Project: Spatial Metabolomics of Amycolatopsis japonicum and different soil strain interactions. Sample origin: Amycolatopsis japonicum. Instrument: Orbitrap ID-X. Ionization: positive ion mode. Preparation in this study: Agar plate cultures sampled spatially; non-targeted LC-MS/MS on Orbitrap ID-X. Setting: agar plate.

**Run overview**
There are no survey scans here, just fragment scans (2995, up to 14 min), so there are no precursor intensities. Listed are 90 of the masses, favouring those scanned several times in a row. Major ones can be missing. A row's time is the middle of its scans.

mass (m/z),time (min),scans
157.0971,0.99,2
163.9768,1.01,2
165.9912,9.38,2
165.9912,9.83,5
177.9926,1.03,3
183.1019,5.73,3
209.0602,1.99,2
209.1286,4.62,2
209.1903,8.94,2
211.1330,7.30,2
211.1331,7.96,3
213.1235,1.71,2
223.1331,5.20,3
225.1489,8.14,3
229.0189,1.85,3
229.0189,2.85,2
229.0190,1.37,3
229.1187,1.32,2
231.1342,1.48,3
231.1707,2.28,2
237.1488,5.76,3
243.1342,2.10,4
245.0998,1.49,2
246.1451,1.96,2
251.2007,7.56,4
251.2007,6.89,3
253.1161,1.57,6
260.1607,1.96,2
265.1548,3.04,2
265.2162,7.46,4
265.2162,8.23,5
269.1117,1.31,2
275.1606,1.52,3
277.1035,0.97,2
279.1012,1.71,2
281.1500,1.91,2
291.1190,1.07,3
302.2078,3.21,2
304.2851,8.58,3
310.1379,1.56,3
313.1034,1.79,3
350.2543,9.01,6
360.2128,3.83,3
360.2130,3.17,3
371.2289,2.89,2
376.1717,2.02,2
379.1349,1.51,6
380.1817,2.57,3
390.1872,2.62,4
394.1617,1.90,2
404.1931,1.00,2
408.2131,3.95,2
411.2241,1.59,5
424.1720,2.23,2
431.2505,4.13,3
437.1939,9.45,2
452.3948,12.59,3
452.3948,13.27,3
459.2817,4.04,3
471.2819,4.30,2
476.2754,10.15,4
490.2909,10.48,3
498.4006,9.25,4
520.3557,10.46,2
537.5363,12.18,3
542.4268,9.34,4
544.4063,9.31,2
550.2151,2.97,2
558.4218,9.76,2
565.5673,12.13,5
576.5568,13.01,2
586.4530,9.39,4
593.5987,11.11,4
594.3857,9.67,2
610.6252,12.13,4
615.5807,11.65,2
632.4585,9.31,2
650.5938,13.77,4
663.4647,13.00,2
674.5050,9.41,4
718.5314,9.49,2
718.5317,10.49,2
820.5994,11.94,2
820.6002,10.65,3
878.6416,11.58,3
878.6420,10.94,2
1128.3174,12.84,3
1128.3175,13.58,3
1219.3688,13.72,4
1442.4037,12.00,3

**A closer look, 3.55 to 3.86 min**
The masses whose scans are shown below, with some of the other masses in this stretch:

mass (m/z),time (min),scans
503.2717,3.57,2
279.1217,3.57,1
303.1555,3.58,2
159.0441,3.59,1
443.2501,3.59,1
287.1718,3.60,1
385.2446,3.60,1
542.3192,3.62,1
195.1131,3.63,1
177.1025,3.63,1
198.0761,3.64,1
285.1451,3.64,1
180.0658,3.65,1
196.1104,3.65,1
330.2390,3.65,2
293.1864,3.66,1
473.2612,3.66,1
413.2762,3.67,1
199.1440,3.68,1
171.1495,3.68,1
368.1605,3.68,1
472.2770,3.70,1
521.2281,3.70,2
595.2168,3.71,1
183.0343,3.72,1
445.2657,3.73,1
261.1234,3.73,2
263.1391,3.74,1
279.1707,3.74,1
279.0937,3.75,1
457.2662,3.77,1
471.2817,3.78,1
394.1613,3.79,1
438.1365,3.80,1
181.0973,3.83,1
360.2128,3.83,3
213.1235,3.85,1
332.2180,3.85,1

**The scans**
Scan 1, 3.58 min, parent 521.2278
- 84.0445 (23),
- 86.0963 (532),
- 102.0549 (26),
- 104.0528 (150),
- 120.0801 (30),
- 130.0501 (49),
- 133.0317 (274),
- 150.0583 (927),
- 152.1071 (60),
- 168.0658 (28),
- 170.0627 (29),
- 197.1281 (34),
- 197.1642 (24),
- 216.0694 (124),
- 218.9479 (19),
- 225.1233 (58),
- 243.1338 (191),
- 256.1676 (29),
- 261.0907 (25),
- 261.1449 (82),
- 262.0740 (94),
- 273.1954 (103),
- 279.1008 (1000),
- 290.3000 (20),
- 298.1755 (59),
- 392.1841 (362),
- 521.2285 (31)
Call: Ion C21H37N4O9S+, likely [M+H]+ of C21H36N4O9S; structure open. Likely class: Carboxylic acids and derivatives.
Peak assignments: 86.0963 = C5H12N+; 104.0528 = C4H10NS+; 130.0501 = C5H8NO3+; 133.0317 = C5H9O2S+; 150.0583 = C5H12NO2S+; 152.1071 = C9H14NO+; 216.0694 = C9H14NO3S+; 225.1233 = C11H17N2O3+; 243.1338 = C11H19N2O4+; 261.1449 = C11H21N2O5+; 262.0740 = C10H16NO5S+; 273.1954 = C17H25N2O+; 298.1755 = C14H24N3O4+; 392.1841 = C16H30N3O6S+; 521.2285 = precursor

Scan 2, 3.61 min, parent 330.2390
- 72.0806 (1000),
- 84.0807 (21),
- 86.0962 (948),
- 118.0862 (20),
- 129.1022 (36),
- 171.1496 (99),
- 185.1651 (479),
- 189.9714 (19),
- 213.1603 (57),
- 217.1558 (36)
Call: Ion C16H32N3O4+, likely [M+H]+ of C16H31N3O4; structure open.
Peak assignments: 72.0806 = C4H10N+; 86.0962 = C5H12N+; 171.1496 = C9H19N2O+; 185.1651 = C10H21N2O+; 213.1603 = C11H21N2O2+
Possible structures for C16H31N3O4 [M+H]+ (probability): Leu-Val-Val, CC(C)CC(N)C(=O)NC(C(=O)NC(C(=O)O)C(C)C)C(C)C (0.11); Ile-Val-Val, CCC(C)C(N)C(=O)NC(C(=O)NC(C(=O)O)C(C)C)C(C)C (0.05); Val-Ile-Val, CCC(C)C(NC(=O)C(N)C(C)C)C(=O)NC(C(=O)O)C(C)C (0.05); Val-Leu-Val, CC(C)CC(NC(=O)C(N)C(C)C)C(=O)NC(C(=O)O)C(C)C (0.03); not listed (0.76)

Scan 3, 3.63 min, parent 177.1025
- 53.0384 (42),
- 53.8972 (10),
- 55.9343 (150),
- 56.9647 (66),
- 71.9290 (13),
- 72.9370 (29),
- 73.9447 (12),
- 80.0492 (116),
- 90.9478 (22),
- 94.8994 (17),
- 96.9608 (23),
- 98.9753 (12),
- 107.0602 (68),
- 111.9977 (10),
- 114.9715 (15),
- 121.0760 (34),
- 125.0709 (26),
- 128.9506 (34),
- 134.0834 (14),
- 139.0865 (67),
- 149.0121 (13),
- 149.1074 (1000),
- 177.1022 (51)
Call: Ion formula probably C10H13N2O+.
Peak assignments: 53.0384 = C4H5+; 80.0492 = C5H6N+ loss of C5H7NO; 107.0602 = C6H7N2+ loss of C4H6O; 139.0865 = C7H11N2O+ loss of C3H2; 149.1074 = C9H13N2+ loss of CO; 177.1022 = precursor

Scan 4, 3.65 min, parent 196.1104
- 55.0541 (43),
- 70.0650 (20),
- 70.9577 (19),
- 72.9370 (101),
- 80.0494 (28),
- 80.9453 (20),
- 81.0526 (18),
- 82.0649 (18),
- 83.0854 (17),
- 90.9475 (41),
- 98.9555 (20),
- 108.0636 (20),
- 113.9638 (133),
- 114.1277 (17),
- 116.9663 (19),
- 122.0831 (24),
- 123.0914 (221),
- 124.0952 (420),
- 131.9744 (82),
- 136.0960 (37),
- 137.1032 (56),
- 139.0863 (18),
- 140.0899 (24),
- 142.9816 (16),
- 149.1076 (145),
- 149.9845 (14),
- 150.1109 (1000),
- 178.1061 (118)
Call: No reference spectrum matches. Formula: undetermined.

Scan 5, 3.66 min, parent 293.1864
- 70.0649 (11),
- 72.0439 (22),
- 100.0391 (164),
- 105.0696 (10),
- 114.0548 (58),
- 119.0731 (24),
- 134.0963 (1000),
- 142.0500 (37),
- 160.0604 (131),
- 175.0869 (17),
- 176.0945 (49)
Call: Ion formula probably C16H25N2O3+.
Peak assignments: 100.0391 = C4H6NO2+; 114.0548 = C5H8NO2+; 134.0963 = C9H12N+

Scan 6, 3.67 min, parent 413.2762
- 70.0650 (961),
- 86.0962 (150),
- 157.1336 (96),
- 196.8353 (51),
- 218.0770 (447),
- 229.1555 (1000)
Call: Ion C20H37N4O5+, likely [M+H]+ of C20H36N4O5; structure open. Likely class: Polypeptides.
Peak assignments: 70.0650 = C4H8N+; 86.0962 = C5H12N+; 157.1336 = C8H17N2O+; 218.0770 = C7H12N3O5+; 229.1555 = C11H21N2O3+

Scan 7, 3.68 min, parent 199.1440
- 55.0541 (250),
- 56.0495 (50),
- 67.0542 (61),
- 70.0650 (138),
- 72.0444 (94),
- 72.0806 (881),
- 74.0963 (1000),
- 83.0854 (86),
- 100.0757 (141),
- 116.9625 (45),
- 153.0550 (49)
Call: Ion formula C10H19N2O2+; adduct and structure open.
Peak assignments: 55.0541 = C4H7+; 56.0495 = C3H6N+; 67.0542 = C5H7+; 70.0650 = C4H8N+; 72.0444 = C3H6NO+; 72.0806 = C4H10N+; 74.0963 = C4H12N+; 83.0854 = C6H11+; 100.0757 = C5H10NO+ loss of C5H9NO

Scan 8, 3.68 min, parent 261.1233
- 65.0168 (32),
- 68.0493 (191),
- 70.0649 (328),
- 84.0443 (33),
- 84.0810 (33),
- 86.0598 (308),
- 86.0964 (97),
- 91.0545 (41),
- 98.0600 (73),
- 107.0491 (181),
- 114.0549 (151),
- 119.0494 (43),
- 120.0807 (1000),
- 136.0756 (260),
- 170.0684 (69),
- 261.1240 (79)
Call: Ion formula C14H17N2O3+; adduct and structure open. Likely class: Carboxylic acids and derivatives.
Peak assignments: 68.0493 = C4H6N+; 70.0649 = C4H8N+; 86.0598 = C4H8NO+; 86.0964 = C5H12N+; 91.0545 = C7H7+; 98.0600 = C5H8NO+; 107.0491 = C7H7O+; 114.0549 = C5H8NO2+; 119.0494 = C8H7O+; 120.0807 = C8H10N+; 136.0756 = C8H10NO+; 261.1240 = precursor

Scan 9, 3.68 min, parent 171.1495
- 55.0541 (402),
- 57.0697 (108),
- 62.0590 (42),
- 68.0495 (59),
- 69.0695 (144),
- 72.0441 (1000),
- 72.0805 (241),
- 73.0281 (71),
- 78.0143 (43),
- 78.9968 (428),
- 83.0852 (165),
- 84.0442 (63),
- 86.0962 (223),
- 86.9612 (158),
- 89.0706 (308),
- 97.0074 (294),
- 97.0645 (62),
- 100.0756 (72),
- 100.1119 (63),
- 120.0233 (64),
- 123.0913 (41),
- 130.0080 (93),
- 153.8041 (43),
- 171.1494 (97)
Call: Ion C9H19N2O+, likely [M+H]+ of C9H18N2O; structure open.
Peak assignments: 55.0541 = C4H7+; 57.0697 = C4H9+; 68.0495 = C4H6N+; 69.0695 = C5H9+; 72.0441 = C3H6NO+ loss of C6H13N; 72.0805 = C4H10N+ loss of C5H9NO; 83.0852 = C6H11+ loss of C3H8N2O; 84.0442 = C4H6NO+ loss of C5H13N; 86.0962 = C5H12N+ loss of C4H7NO; 89.0706 = C3H9N2O+ loss of C6H10; 97.0645 = C6H9O+ loss of C3H10N2; 100.0756 = C5H10NO+ loss of C4H9N; 100.1119 = C6H14N+ loss of C3H5NO; 123.0913 = C7H11N2+; 171.1494 = precursor
Possible structures for C9H18N2O [M+H]+ (probability): 3-Cyclohexyl-1,1-dimethylurea, CN(C)C(=O)NC1CCCCC1 (0.38); not listed (0.62)

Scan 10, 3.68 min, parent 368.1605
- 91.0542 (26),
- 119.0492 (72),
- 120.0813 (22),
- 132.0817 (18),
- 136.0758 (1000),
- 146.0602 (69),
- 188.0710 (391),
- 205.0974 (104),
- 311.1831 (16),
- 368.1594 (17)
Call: Likely YW dipeptide, NC(Cc1ccc(O)cc1)C(=O)NC(Cc1c[nH]c2ccccc12)C(=O)O or a close isomer (C20H21N3O4, [M+H]+). Likely class: Carboxylic acids and derivatives.
Peak assignments: 119.0492 = C8H7O+; 136.0758 = C8H10NO+; 146.0602 = C9H8NO+; 188.0710 = C11H10NO2+; 205.0974 = C11H13N2O2+; 368.1594 = precursor

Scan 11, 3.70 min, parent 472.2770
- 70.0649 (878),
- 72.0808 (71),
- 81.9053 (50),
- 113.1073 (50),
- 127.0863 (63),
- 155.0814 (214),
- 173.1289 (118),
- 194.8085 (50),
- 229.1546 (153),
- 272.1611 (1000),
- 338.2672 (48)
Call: Ion C21H38N5O7+, likely [M+H]+ of C21H37N5O7; structure open.
Peak assignments: 70.0649 = C4H8N+; 72.0808 = C4H10N+; 113.1073 = C6H13N2+; 127.0863 = C6H11N2O+; 155.0814 = C7H11N2O2+; 173.1289 = C8H17N2O2+; 229.1546 = C11H21N2O3+; 272.1611 = C12H22N3O4+

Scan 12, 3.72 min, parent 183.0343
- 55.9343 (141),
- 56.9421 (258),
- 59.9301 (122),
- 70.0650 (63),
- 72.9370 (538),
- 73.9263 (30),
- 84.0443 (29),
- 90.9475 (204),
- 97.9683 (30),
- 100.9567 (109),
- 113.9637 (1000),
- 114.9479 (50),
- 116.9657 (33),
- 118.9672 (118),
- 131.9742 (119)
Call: Likely inorganic or metal-containing ion.

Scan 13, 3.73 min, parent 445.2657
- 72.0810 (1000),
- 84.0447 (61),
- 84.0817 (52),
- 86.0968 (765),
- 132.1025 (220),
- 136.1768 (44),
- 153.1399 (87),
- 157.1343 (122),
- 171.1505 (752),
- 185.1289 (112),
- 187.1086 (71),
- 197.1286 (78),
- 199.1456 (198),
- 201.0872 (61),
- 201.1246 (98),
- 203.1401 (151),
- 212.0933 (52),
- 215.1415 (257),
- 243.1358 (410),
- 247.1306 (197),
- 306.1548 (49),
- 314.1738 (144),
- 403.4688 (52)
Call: Ion C20H37N4O7+, likely [M+H]+ of C20H36N4O7; structure open.
Peak assignments: 72.0810 = C4H10N+; 84.0447 = C4H6NO+; 84.0817 = C5H10N+; 86.0968 = C5H12N+; 132.1025 = C6H14NO2+; 157.1343 = C8H17N2O+; 185.1289 = C9H17N2O2+; 197.1286 = C10H17N2O2+; 201.0872 = C8H13N2O4+; 215.1415 = C13H17N3+•; 243.1358 = C14H17N3O+•; 306.1548 = C13H24NO7+
Possible structures for C20H36N4O7 [M+H]+ (probability): CCC(C)C(NC(=O)C(CC(=O)O)NC(=O)C(NC(=O)C(N)C(C)C)C(C)C)C(=O)O (in silico) (0.09); CCC(C)C(NC(=O)C(NC(=O)C(N)C(C)C)C(C)C)C(=O)NC(CC(=O)O)C(=O)O (0.06); CC(C)CC(NC(=O)C(CC(=O)O)NC(=O)C(NC(=O)C(N)C(C)C)C(C)C)C(=O)O (in silico) (0.05); not listed (0.80)

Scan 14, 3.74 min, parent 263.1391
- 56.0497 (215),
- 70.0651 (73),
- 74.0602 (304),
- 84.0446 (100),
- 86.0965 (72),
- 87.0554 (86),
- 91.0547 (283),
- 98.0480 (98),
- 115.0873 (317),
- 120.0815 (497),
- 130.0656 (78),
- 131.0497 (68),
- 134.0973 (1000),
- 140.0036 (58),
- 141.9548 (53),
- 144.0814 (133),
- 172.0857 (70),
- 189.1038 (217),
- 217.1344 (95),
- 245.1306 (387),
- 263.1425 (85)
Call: Ion C14H19N2O3+, likely [M+H]+ of C14H18N2O3; structure open. Likely class: Carboxylic acids and derivatives.
Peak assignments: 56.0497 = C3H6N+; 70.0651 = C4H8N+; 74.0602 = C3H8NO+; 84.0446 = C4H6NO+; 86.0965 = C5H12N+; 87.0554 = C3H7N2O+; 91.0547 = C7H7+; 115.0873 = C5H11N2O+; 120.0815 = C8H10N+; 130.0656 = C9H8N+; 131.0497 = C9H7O+; 134.0973 = C9H12N+; 144.0814 = C10H10N+
Possible structures for C14H18N2O3 [M+H]+ (probability): CN1C(=O)C(CCO)NC(=O)C1Cc1ccccc1 (in silico) (0.18); not listed (0.82)

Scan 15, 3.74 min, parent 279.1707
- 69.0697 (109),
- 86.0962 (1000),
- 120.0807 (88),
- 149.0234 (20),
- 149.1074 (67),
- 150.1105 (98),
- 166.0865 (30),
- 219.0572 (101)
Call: Ion C15H23N2O3+, likely [M+H]+ of C15H22N2O3; structure open. Likely class: Carboxylic acids and derivatives.
Peak assignments: 69.0697 = C5H9+; 86.0962 = C5H12N+; 120.0807 = C8H10N+; 149.1074 = C9H13N2+
Possible structures for C15H22N2O3 [M+H]+ (probability): H-Ile-Phe, CCC(C)C(N)C(=O)NC(Cc1ccccc1)C(=O)O (0.17); H-Leu-Phe-OH, CC(C)CC(N)C(=O)NC(Cc1ccccc1)C(=O)O (0.06); not listed (0.77)

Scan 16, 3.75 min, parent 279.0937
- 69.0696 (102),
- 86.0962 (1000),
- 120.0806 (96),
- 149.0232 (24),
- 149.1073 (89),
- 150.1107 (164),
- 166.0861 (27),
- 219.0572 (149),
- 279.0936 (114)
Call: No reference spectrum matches. Candidate ion formulas, none certain: C8H15N4O7+, score 0.57. The first would be C8H14N4O7 as [M+H]+. Assuming C8H15N4O7+: fragment formulas: 86.0962 C5H12N+, 69.0696 C5H9+.

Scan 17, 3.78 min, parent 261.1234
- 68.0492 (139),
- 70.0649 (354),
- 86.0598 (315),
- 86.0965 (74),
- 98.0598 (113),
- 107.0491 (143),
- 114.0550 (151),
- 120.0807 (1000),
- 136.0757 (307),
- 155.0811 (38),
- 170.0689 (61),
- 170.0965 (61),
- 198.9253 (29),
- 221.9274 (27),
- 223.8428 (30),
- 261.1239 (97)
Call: Ion formula C14H17N2O3+; adduct and structure open. Likely class: Carboxylic acids and derivatives.
Peak assignments: 68.0492 = C4H6N+; 70.0649 = C4H8N+; 86.0598 = C4H8NO+; 86.0965 = C5H12N+; 98.0598 = C5H8NO+; 107.0491 = C7H7O+; 114.0550 = C5H8NO2+; 120.0807 = C8H10N+; 136.0757 = C8H10NO+; 170.0965 = C12H12N+ loss of C2H5NO3; 261.1239 = precursor

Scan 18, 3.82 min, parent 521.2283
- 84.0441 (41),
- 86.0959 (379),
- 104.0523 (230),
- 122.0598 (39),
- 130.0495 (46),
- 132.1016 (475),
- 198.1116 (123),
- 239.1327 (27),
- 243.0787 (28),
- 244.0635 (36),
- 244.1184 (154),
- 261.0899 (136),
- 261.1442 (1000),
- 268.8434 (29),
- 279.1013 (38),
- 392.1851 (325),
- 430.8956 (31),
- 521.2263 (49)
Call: Ion C21H37N4O9S+, likely [M+H]+ of C21H36N4O9S; structure open. Likely class: Carboxylic acids and derivatives.
Peak assignments: 84.0441 = C4H6NO+; 86.0959 = C5H12N+; 104.0523 = C4H10NS+; 130.0495 = C5H8NO3+; 132.1016 = C6H14NO2+; 198.1116 = C10H16NO3+; 244.1184 = C11H18NO5+; 261.1442 = C11H21N2O5+; 392.1851 = C16H30N3O6S+; 521.2263 = precursor

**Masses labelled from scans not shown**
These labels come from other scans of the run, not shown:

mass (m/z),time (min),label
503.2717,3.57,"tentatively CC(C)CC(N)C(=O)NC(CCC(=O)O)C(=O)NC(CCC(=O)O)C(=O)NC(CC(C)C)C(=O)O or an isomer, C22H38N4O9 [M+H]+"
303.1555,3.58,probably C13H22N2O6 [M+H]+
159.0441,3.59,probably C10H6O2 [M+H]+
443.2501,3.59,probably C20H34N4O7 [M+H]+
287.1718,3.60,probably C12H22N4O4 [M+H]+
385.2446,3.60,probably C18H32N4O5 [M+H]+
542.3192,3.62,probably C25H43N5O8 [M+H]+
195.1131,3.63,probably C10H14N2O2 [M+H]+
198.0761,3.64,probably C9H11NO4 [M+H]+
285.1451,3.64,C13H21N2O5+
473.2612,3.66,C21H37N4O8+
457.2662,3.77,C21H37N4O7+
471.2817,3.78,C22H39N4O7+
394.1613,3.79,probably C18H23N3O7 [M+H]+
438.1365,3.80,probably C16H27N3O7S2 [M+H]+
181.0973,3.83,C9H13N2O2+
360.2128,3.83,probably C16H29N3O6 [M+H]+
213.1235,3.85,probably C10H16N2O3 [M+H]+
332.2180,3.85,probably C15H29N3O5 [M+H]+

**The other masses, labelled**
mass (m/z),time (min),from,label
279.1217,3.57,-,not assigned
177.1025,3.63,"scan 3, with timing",probably [M+H-H2O]+ of the molecule that gives 195.1131 (C10H14N2O2)
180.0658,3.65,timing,probably [M+H-H2O]+ of the molecule that gives 198.0761 (C9H11NO4)
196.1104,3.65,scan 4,not assigned
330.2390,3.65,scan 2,probably C16H31N3O4 [M+H]+
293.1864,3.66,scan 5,tentatively C16H25N2O3+
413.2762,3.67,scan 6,probably C20H36N4O5 [M+H]+
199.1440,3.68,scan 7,C10H19N2O2+
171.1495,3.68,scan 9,probably C9H18N2O [M+H]+
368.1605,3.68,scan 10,"likely YW dipeptide or an isomer, C20H21N3O4 [M+H]+"
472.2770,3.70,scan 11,probably C21H37N5O7 [M+H]+
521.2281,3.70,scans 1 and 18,probably C21H36N4O9S [M+H]+
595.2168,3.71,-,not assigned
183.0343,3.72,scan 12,probably an inorganic or metal-containing ion
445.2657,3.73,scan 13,probably C20H36N4O7 [M+H]+
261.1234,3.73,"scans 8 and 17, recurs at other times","C14H17N2O3+ (perhaps background, or a peak's tail)"
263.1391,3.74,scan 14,probably C14H18N2O3 [M+H]+
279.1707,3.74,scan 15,probably C15H22N2O3 [M+H]+
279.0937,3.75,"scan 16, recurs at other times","not assigned (perhaps background, or a peak's tail)"

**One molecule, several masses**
- At 3.63 min, 2 masses probably come from one molecule, C10H14N2O2: 195.1131 [M+H]+ and 177.1025 [M+H-H2O]+.
- At 3.64 min, 2 masses probably come from one molecule, C9H11NO4: 198.0761 [M+H]+ and 180.0658 [M+H-H2O]+.